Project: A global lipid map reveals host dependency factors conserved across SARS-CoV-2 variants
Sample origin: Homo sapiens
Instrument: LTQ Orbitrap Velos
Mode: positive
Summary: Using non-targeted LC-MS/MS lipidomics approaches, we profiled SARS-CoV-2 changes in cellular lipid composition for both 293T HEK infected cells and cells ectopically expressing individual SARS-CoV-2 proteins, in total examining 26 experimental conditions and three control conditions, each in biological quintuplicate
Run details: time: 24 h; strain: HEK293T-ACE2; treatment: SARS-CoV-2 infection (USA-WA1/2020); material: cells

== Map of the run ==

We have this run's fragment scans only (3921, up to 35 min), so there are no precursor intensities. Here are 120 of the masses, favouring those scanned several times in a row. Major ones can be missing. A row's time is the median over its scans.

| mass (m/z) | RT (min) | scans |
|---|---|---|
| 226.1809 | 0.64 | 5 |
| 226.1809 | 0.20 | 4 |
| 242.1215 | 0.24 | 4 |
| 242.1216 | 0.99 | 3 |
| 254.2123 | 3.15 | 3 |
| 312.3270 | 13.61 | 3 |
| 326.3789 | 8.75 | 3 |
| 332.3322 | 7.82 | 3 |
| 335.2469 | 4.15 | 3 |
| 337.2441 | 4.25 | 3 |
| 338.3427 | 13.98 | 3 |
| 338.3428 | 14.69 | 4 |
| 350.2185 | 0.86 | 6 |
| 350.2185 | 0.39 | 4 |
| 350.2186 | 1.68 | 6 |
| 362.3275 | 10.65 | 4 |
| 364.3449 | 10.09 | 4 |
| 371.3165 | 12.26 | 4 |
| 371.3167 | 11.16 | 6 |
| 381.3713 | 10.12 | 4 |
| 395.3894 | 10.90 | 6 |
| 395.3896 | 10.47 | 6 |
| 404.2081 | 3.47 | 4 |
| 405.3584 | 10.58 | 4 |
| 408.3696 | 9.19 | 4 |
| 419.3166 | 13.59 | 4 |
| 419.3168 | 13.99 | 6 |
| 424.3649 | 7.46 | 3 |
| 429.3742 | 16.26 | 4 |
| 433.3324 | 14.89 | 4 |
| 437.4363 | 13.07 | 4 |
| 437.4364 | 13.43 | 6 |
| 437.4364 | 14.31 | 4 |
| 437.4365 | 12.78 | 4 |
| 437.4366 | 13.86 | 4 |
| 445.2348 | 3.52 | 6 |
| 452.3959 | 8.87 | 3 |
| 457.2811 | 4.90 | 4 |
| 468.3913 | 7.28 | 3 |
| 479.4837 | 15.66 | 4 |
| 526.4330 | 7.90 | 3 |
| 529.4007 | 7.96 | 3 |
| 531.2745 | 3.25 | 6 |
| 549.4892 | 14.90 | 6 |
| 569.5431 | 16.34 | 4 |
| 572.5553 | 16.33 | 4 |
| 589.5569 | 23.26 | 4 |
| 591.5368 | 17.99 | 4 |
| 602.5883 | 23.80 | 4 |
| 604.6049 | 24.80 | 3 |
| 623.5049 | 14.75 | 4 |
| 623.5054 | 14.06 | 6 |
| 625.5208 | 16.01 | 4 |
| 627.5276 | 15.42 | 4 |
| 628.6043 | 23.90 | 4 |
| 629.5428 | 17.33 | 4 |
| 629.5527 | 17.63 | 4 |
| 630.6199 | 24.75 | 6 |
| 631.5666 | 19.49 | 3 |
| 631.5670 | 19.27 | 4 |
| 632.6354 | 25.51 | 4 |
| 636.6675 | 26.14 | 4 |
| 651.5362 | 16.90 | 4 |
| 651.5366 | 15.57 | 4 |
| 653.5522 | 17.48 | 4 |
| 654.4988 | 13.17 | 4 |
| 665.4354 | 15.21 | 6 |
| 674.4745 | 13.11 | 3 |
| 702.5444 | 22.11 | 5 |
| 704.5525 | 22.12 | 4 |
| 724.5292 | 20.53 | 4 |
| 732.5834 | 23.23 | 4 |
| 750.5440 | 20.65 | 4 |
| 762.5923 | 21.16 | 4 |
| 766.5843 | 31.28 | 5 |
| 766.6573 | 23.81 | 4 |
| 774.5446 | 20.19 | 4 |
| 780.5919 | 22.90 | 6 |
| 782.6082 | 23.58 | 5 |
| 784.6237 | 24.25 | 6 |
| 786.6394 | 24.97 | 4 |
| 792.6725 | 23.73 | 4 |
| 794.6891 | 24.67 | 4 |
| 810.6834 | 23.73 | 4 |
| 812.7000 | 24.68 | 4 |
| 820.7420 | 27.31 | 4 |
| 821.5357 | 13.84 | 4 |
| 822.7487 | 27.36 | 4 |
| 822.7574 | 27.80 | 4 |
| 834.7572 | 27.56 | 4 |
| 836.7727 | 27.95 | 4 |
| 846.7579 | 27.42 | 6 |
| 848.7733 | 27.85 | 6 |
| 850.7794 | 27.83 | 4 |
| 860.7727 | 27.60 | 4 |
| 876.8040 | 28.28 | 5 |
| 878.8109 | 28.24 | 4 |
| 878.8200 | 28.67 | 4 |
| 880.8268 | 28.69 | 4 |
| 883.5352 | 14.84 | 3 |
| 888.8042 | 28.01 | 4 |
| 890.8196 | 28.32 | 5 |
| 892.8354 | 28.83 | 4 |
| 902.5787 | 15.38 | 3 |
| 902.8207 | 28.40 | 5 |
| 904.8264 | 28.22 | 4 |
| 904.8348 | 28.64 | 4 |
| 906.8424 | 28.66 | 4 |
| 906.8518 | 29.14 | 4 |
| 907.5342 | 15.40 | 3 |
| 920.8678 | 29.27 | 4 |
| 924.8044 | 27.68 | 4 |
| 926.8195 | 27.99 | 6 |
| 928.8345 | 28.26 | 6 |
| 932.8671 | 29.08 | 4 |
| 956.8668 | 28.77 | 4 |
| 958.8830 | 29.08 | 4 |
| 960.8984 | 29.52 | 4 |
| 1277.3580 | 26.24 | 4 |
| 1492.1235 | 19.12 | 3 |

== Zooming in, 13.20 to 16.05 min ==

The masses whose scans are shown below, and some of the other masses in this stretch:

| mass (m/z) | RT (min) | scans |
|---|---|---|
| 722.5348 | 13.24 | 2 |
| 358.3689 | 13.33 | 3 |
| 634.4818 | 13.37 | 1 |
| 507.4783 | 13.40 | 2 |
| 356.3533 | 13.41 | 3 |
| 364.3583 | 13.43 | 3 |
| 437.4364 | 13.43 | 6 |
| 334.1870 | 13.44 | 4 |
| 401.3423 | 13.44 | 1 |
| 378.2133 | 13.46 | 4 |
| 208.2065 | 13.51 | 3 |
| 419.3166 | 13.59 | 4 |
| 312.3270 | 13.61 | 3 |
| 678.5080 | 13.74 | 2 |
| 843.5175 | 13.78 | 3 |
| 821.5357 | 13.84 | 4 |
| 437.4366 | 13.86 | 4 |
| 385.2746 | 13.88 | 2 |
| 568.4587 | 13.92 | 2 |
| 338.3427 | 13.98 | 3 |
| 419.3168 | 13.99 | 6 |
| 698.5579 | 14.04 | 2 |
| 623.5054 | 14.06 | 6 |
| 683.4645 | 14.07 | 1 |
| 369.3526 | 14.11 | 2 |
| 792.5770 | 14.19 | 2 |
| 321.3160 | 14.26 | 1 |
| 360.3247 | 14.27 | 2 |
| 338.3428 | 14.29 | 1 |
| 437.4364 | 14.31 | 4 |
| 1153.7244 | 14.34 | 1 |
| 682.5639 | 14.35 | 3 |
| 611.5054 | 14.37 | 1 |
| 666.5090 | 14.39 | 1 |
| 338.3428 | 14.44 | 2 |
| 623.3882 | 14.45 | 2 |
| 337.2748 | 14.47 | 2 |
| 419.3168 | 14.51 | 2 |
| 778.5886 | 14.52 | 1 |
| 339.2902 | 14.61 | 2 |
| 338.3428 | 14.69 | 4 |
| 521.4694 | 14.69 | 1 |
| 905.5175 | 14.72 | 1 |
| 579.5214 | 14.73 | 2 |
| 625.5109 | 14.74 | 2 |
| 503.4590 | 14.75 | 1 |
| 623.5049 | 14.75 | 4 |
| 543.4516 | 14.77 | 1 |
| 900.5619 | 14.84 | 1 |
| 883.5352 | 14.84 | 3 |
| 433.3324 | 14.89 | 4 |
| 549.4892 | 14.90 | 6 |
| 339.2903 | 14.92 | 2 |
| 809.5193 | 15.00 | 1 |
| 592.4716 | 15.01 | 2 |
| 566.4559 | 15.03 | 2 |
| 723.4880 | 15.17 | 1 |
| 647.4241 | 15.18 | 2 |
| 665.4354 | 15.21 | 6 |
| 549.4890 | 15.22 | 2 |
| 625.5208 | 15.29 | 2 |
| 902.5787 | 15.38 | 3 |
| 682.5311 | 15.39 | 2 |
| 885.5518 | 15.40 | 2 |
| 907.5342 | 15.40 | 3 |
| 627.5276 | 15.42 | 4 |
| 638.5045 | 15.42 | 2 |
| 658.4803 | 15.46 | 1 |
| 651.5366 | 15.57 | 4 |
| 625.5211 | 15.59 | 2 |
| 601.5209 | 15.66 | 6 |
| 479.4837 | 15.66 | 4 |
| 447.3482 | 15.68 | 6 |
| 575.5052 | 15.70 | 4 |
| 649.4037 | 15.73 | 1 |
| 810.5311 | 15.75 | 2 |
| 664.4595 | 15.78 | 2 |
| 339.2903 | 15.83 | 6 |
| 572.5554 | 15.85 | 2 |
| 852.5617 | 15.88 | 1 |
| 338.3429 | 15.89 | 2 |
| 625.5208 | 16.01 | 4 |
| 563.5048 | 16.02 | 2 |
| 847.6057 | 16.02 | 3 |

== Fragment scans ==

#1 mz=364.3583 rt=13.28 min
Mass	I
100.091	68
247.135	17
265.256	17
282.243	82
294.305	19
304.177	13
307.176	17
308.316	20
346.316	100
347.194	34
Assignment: Best ion formula, uncertain: C24H46NO+. This scan alone may not settle the call. Some main peaks are unassigned, so the spectrum may be mixed.

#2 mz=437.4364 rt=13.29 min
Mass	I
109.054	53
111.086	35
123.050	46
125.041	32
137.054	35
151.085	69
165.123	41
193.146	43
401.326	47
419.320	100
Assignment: The ion is C29H57O2+. This scan alone may not settle the call. Some main peaks are unassigned, so the spectrum may be mixed.

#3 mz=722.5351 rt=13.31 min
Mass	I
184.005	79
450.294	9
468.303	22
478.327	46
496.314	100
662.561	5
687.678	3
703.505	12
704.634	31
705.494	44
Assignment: Best ion formula, uncertain: C38H77NO9P+. This scan alone may not settle the call.

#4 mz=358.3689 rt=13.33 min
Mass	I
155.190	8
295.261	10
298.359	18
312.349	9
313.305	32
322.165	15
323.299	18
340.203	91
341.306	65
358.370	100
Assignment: Best ion formula, uncertain: C22H48NO2+. Some main peaks are unassigned, so the spectrum may be mixed.

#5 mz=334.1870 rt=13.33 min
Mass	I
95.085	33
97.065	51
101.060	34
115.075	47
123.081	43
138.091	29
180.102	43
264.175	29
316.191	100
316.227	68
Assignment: Fragments with one fitting formula: 123.081 C8H11O+, 97.065 C6H9O+, 95.085 C7H11+. No confident formula. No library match.

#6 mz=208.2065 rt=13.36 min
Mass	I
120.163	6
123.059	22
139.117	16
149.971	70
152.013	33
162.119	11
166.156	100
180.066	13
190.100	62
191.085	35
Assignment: Best ion formula, uncertain: C14H26N+. This scan alone may not settle the call. Some main peaks are unassigned, so the spectrum may be mixed.

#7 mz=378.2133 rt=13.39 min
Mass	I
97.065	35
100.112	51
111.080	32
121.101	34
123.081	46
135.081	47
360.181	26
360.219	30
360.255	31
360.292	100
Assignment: Fragments with one fitting formula: 135.081 C9H11O+, 123.081 C8H11O+, 121.101 C9H13+, 100.112 C6H14N+, 97.065 C6H9O+. No confident formula. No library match.

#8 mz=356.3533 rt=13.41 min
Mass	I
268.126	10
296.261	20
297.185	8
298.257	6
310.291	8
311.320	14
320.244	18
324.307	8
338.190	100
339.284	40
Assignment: Best ion formula, uncertain: C22H46NO2+. Some main peaks are unassigned, so the spectrum may be mixed.

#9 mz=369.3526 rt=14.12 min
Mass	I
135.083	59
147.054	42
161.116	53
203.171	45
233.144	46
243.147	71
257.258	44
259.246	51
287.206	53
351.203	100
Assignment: The ion is C27H45+. This scan alone may not settle the call. Some main peaks are unassigned, so the spectrum may be mixed.

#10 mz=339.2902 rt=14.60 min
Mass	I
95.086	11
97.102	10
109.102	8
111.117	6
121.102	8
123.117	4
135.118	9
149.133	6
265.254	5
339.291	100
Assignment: The ion is C21H39O3+. Confidence 1.00.
Peak formulas, by exact mass: 95.086 C7H11+; 97.102 C7H13+; 109.102 C8H13+; 111.117 C8H15+; 121.102 C9H13+; 123.117 C9H15+; 135.118 C10H15+; 149.133 C11H17+; 265.254 C18H33O+; 339.291 C21H39O3+ precursor

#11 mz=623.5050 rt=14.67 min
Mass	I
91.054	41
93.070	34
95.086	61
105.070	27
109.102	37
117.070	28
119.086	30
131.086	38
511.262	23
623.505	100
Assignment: The ion is C41H67O4+. Confidence 0.98. Class: Glycerolipids.
Peak formulas, by exact mass: 91.054 C7H7+; 93.070 C7H9+; 95.086 C7H11+; 105.070 C8H9+; 109.102 C8H13+; 117.070 C9H9+; 119.086 C9H11+; 131.086 C10H11+; 623.505 C41H67O4+ precursor

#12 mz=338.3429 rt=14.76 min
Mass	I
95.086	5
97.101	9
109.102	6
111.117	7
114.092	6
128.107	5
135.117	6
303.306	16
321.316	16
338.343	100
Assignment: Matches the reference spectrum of FA 22:1 amide: C22H43NO, ion [M+H]+. (fatty acid amide).
Peak formulas, by exact mass: 95.086 C7H11+; 97.101 C7H13+; 109.102 C8H13+; 111.117 C8H15+; 114.092 C6H12NO+; 128.107 C7H14NO+; 135.117 C10H15+; 303.306 C22H39+; 321.316 C22H41O+; 338.343 C22H44NO+ precursor

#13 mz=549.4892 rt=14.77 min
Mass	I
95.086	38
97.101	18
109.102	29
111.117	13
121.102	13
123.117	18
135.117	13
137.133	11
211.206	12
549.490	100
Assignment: C35H65O4+; most likely C35H66O5 as [M+H-H2O]+. No structure assigned. Confidence 0.92. Class: Glycerolipids.
Peak formulas, by exact mass: 95.086 C7H11+; 97.101 C7H13+; 109.102 C8H13+; 111.117 C8H15+; 121.102 C9H13+; 123.117 C9H15+; 135.117 C10H15+; 137.133 C10H17+; 211.206 C14H27O+; 549.490 C35H65O4+ precursor

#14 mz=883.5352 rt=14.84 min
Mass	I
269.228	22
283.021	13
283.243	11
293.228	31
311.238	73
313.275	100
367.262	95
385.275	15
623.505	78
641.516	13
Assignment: [M+H]+ of PI 38:6, C47H79O13P. Confidence 0.95.
Peak formulas, by exact mass: 269.228 C20H29+; 283.243 C21H31+; 293.228 C22H29+; 311.238 C22H31O+; 313.275 C19H37O3+; 367.262 C18H40O5P+; 385.275 C25H37O3+

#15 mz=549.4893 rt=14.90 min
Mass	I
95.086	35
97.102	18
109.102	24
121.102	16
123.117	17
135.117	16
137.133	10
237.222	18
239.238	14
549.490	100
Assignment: C35H65O4+; most likely C35H66O5 as [M+H-H2O]+. No structure assigned. Confidence 0.92. Class: Glycerolipids.
Peak formulas, by exact mass: 95.086 C7H11+; 97.102 C7H13+; 109.102 C8H13+; 121.102 C9H13+; 123.117 C9H15+; 135.117 C10H15+; 137.133 C10H17+; 237.222 C16H29O+; 239.238 C16H31O+; 549.490 C35H65O4+ precursor

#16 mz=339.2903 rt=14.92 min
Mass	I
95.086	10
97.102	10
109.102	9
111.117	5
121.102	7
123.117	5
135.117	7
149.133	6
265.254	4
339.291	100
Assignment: The ion is C21H39O3+. Confidence 1.00.
Peak formulas, by exact mass: 95.086 C7H11+; 97.102 C7H13+; 109.102 C8H13+; 111.117 C8H15+; 121.102 C9H13+; 123.117 C9H15+; 135.117 C10H15+; 149.133 C11H17+; 265.254 C18H33O+; 339.291 C21H39O3+ precursor

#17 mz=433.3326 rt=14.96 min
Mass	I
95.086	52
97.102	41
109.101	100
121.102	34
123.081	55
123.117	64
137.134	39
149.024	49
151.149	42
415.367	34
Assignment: The ion is C27H45O4+. Confidence 0.96.
Peak formulas, by exact mass: 95.086 C7H11+; 97.102 C7H13+; 109.101 C8H13+; 121.102 C9H13+; 123.081 C8H11O+; 123.117 C9H15+; 137.134 C10H17+; 149.024 C8H5O3+; 151.149 C11H19+

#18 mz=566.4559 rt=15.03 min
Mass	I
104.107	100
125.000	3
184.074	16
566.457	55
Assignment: The ion is C30H65NO6P+. Confidence 1.00. Class: Glycerophospholipids.
Peak formulas, by exact mass: 104.107 C5H14NO+; 184.074 C5H15NO4P+; 566.457 C30H65NO6P+ precursor

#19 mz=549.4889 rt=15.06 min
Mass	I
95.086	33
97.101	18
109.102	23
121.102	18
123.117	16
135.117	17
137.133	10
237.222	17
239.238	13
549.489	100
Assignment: C35H65O4+; most likely C35H66O5 as [M+H-H2O]+. No structure assigned. Confidence 0.92. Class: Glycerolipids.
Peak formulas, by exact mass: 95.086 C7H11+; 97.101 C7H13+; 109.102 C8H13+; 121.102 C9H13+; 123.117 C9H15+; 135.117 C10H15+; 137.133 C10H17+; 237.222 C16H29O+; 239.238 C16H31O+; 549.489 C35H65O4+ precursor

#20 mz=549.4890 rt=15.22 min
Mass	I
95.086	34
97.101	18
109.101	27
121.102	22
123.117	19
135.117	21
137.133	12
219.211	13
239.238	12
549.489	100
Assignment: C35H65O4+; most likely C35H66O5 as [M+H-H2O]+. No structure assigned. Confidence 0.91. Class: Glycerolipids.
Peak formulas, by exact mass: 95.086 C7H11+; 97.101 C7H13+; 109.101 C8H13+; 121.102 C9H13+; 123.117 C9H15+; 135.117 C10H15+; 137.133 C10H17+; 219.211 C16H27+; 239.238 C16H31O+; 549.489 C35H65O4+ precursor

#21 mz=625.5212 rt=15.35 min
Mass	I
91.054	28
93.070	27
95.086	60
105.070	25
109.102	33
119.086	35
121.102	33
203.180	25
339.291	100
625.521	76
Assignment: The ion is C41H69O4+. Confidence 0.98. Class: Glycerolipids.
Peak formulas, by exact mass: 91.054 C7H7+; 93.070 C7H9+; 95.086 C7H11+; 105.070 C8H9+; 109.102 C8H13+; 119.086 C9H11+; 121.102 C9H13+; 203.180 C15H23+; 339.291 C21H39O3+; 625.521 C41H69O4+ precursor

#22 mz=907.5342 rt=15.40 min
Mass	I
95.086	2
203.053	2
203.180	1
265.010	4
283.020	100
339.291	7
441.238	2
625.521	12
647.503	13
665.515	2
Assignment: C47H81NaO13P+; most likely C47H81O13P as [M+Na]+. No structure assigned. Confidence 0.98. Class: Glycerophospholipids.
Peak formulas, by exact mass: 265.010 C6H11NaO8P+; 283.020 C6H13NaO9P+; 339.291 C21H39O3+

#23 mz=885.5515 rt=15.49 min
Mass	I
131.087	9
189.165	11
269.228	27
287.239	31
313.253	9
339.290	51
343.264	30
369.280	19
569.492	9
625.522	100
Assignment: Appears at about the same time as scan 22, and the two masses fit one molecule, C47H81O13P, as [M+Na]+ there and [M+H]+ here. That would make the ion C47H82O13P+.
Peak formulas, by exact mass: 131.087 C10H11+; 189.165 C14H21+; 269.228 C20H29+; 287.239 C20H31O+; 313.253 C22H33O+; 339.290 C21H39O3+; 343.264 C23H35O2+; 369.280 C25H37O2+; 625.522 C41H69O4+

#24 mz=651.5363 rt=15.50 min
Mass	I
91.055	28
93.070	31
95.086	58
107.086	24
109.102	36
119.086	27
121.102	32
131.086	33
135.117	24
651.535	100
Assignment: C43H71O4+; most likely C43H72O5 as [M+H-H2O]+. No structure assigned. Confidence 0.90. Class: Glycerolipids.
Peak formulas, by exact mass: 91.055 C7H7+; 93.070 C7H9+; 95.086 C7H11+; 107.086 C8H11+; 109.102 C8H13+; 119.086 C9H11+; 121.102 C9H13+; 131.086 C10H11+; 135.117 C10H15+; 651.535 C43H71O4+ precursor

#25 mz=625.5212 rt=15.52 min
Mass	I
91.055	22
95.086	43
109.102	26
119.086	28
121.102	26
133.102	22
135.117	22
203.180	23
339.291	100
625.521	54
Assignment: The ion is C41H69O4+. Confidence 0.98. Class: Glycerolipids.
Peak formulas, by exact mass: 91.055 C7H7+; 95.086 C7H11+; 109.102 C8H13+; 119.086 C9H11+; 121.102 C9H13+; 133.102 C10H13+; 135.117 C10H15+; 203.180 C15H23+; 339.291 C21H39O3+; 625.521 C41H69O4+ precursor

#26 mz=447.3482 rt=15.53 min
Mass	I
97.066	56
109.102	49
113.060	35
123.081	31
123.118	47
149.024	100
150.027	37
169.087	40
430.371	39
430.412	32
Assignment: The ion is C28H47O4+. Confidence 0.91.
Peak formulas, by exact mass: 97.066 C6H9O+; 109.102 C8H13+; 113.060 C6H9O2+; 123.081 C8H11O+; 123.118 C9H15+; 149.024 C8H5O3+; 169.087 C9H13O3+

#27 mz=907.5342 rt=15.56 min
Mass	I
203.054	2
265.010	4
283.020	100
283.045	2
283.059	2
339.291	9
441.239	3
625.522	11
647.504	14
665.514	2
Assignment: C47H81NaO13P+; most likely C47H81O13P as [M+Na]+. No structure assigned. Confidence 0.98. Class: Glycerophospholipids.
Peak formulas, by exact mass: 283.020 C6H13NaO9P+; 339.291 C21H39O3+; 625.522 C41H69O4+

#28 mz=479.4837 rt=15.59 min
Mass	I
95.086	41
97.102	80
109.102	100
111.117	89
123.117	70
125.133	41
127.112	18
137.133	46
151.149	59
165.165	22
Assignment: The ion is best explained as C32H63O2+.
Peak formulas, by exact mass: 95.086 C7H11+; 97.102 C7H13+; 109.102 C8H13+; 111.117 C8H15+; 123.117 C9H15+; 125.133 C9H17+; 127.112 C8H15O+; 137.133 C10H17+; 151.149 C11H19+; 165.165 C12H21+

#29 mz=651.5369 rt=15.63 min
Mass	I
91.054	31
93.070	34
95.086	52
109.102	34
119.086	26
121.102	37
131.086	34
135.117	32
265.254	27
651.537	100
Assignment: C43H71O4+; most likely C43H72O5 as [M+H-H2O]+. No structure assigned. Confidence 0.90. Class: Glycerolipids.
Peak formulas, by exact mass: 91.054 C7H7+; 93.070 C7H9+; 95.086 C7H11+; 109.102 C8H13+; 119.086 C9H11+; 121.102 C9H13+; 131.086 C10H11+; 135.117 C10H15+; 265.254 C18H33O+; 651.537 C43H71O4+ precursor

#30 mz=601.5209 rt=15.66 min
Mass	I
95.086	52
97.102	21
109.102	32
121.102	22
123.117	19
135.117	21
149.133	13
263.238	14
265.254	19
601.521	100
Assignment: C39H69O4+; most likely C39H70O5 as [M+H-H2O]+. No structure assigned. Confidence 0.92. Class: Glycerolipids.
Peak formulas, by exact mass: 95.086 C7H11+; 97.102 C7H13+; 109.102 C8H13+; 121.102 C9H13+; 123.117 C9H15+; 135.117 C10H15+; 149.133 C11H17+; 263.238 C18H31O+; 265.254 C18H33O+; 601.521 C39H69O4+ precursor

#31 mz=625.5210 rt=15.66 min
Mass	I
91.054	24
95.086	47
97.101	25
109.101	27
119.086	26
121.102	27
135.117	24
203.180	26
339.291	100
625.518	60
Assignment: C41H69O4+; most likely C41H70O5 as [M+H-H2O]+. No structure assigned. Confidence 0.98. Class: Glycerolipids.
Peak formulas, by exact mass: 91.054 C7H7+; 95.086 C7H11+; 97.101 C7H13+; 109.101 C8H13+; 119.086 C9H11+; 121.102 C9H13+; 135.117 C10H15+; 203.180 C15H23+; 339.291 C21H39O3+; 625.518 C41H69O4+ precursor

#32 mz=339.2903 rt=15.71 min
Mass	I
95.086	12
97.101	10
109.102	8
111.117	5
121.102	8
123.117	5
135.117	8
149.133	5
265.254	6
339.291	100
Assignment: The ion is C21H39O3+. Confidence 1.00.
Peak formulas, by exact mass: 95.086 C7H11+; 97.101 C7H13+; 109.102 C8H13+; 111.117 C8H15+; 121.102 C9H13+; 123.117 C9H15+; 135.117 C10H15+; 149.133 C11H17+; 265.254 C18H33O+; 339.291 C21H39O3+ precursor

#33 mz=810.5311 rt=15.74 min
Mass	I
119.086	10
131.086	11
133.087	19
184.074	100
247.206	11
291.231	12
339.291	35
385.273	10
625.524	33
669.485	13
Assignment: Fragments are those of a phosphatidylserine. Mass fits PS 38:5, C44H76NO10P, as [M+H]+.
Peak formulas, by exact mass: 119.086 C9H11+; 131.086 C10H11+; 247.206 C17H27O+; 339.291 C21H39O3+; 385.273 C18H42O6P+; 669.485 C38H70O7P+

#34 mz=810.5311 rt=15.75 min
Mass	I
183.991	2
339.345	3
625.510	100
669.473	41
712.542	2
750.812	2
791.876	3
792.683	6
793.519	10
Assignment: C44H77NO10P+; most likely C44H76NO10P as [M+H]+. No structure assigned. Confidence 0.93. Class: Glycerophospholipids. This scan alone may not settle the call.
Peak formulas, by exact mass: 625.510 C40H67NO4+•

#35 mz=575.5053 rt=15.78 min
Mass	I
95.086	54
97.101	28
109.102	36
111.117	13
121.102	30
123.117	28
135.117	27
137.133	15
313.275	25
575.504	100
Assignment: The ion is C37H67O4+. Confidence 0.99. Class: Glycerolipids.
Peak formulas, by exact mass: 95.086 C7H11+; 97.101 C7H13+; 109.102 C8H13+; 111.117 C8H15+; 121.102 C9H13+; 123.117 C9H15+; 135.117 C10H15+; 137.133 C10H17+; 313.275 C19H37O3+; 575.504 C37H67O4+ precursor

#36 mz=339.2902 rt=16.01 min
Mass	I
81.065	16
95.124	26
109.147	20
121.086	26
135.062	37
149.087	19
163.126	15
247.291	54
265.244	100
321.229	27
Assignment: Best ion formula, uncertain: C21H39O3+. This scan alone may not settle the call. Some main peaks are unassigned, so the spectrum may be mixed.

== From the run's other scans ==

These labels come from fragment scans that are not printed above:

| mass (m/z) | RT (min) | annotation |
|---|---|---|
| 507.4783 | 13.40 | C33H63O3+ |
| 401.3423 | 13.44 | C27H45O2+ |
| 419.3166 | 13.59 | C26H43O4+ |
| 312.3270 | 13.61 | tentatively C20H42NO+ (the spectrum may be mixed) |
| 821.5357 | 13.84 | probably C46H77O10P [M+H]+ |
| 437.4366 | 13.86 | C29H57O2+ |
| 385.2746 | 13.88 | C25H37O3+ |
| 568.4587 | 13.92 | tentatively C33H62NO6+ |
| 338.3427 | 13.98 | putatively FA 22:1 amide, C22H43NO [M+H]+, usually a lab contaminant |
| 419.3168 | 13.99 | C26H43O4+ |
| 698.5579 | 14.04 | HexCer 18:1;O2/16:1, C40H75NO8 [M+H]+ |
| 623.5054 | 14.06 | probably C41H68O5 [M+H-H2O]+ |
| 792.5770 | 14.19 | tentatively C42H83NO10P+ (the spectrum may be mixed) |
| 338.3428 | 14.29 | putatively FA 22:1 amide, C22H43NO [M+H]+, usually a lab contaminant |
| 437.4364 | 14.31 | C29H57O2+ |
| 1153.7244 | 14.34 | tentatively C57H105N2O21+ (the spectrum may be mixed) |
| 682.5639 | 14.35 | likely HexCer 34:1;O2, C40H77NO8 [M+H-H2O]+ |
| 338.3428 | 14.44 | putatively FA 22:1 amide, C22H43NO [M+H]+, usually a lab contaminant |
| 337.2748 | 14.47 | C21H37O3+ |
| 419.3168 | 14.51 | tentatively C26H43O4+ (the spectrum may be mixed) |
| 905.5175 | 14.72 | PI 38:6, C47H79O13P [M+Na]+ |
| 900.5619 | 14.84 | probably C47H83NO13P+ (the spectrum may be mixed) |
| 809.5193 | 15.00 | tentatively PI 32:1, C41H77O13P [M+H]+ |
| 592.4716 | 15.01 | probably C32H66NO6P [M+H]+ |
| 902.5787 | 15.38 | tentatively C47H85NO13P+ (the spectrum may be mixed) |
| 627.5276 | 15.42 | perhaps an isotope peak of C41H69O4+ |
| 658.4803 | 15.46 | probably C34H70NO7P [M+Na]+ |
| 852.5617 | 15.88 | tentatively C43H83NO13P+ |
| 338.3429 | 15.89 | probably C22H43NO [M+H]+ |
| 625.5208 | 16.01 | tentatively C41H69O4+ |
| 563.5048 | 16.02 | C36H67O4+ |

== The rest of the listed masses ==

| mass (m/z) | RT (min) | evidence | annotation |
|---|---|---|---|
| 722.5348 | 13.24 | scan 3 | tentatively C38H77NO9P+ |
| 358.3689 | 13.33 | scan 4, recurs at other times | tentatively C22H48NO2+ (the spectrum may be mixed) (perhaps background, or a peak's tail) |
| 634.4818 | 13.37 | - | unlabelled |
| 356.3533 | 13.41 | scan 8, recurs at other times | tentatively C22H46NO2+ (the spectrum may be mixed) (perhaps background, or a peak's tail) |
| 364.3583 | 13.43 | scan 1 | tentatively C24H46NO+ (the spectrum may be mixed) |
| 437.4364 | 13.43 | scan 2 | probably C29H57O2+ (the spectrum may be mixed) |
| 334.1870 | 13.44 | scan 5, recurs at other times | unlabelled (perhaps background, or a peak's tail) |
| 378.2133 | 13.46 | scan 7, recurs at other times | unlabelled (perhaps background, or a peak's tail) |
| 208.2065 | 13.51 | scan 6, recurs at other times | tentatively C14H26N+ (the spectrum may be mixed) (perhaps background, or a peak's tail) |
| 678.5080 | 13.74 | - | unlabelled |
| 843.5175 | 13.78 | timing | probably [M+Na]+ of the molecule that gives 821.5357 (C46H77O10P) |
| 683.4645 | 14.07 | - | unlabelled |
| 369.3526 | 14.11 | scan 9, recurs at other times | probably C27H45+ (the spectrum may be mixed) (perhaps background, or a peak's tail) |
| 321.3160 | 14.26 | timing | probably [M+H-NH3]+ of the molecule that gives 338.3428 (putatively FA 22:1 amide), usually a lab contaminant |
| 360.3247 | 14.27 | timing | probably [M+Na]+ of the molecule that gives 338.3428 (putatively FA 22:1 amide), usually a lab contaminant |
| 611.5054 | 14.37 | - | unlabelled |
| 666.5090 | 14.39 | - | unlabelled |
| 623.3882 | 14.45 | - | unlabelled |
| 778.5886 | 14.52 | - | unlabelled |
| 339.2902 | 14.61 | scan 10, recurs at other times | C21H39O3+ (perhaps background, or a peak's tail) |
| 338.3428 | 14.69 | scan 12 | putatively FA 22:1 amide, C22H43NO [M+H]+, usually a lab contaminant |
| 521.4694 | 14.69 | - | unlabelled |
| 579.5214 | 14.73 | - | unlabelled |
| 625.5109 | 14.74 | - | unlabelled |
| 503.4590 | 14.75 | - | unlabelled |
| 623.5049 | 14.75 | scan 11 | C41H67O4+ |
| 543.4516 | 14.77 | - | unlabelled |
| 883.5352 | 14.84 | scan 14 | PI 38:6, C47H79O13P [M+H]+ |
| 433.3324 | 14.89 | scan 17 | C27H45O4+ |
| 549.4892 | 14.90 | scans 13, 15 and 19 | probably C35H66O5 [M+H-H2O]+ |
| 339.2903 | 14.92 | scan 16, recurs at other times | C21H39O3+ (perhaps background, or a peak's tail) |
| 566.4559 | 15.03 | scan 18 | C30H65NO6P+ |
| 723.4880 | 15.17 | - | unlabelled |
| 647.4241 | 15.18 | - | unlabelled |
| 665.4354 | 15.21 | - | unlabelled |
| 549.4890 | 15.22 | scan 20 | probably C35H66O5 [M+H-H2O]+ |
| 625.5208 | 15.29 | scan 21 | C41H69O4+ |
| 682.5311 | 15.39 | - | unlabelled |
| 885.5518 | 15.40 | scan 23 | probably C47H81O13P [M+H]+ |
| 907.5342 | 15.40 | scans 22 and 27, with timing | probably [M+Na]+ of the molecule that gives 885.5518 (C47H81O13P) |
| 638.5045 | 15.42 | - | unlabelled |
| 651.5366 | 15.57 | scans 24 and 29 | probably C43H72O5 [M+H-H2O]+ |
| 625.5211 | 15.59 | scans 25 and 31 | probably C41H70O5 [M+H-H2O]+ |
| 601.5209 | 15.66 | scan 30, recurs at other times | probably C39H70O5 [M+H-H2O]+ (perhaps background, or a peak's tail) |
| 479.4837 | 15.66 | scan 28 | C32H63O2+ |
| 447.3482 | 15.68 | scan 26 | C28H47O4+ |
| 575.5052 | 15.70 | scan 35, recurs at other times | C37H67O4+ (perhaps background, or a peak's tail) |
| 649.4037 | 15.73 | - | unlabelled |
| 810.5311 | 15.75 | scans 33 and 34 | PS 38:5, C44H76NO10P [M+H]+ |
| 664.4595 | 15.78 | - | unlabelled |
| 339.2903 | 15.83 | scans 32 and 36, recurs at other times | C21H39O3+ (perhaps background, or a peak's tail) |
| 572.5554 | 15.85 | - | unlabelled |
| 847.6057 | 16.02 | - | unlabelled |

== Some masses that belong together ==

- At 13.84 min, 2 masses probably come from one molecule, C46H77O10P: 821.5357 [M+H]+ and 843.5175 [M+Na]+.
- At 14.29 min, 3 masses probably come from one molecule, putatively FA 22:1 amide (C22H43NO), usually a lab contaminant: 338.3428 [M+H]+, 360.3247 [M+Na]+ and 321.3160 [M+H-NH3]+.
- At 15.40 min, 2 masses probably come from one molecule, C47H81O13P: 885.5518 [M+H]+ and 907.5342 [M+Na]+.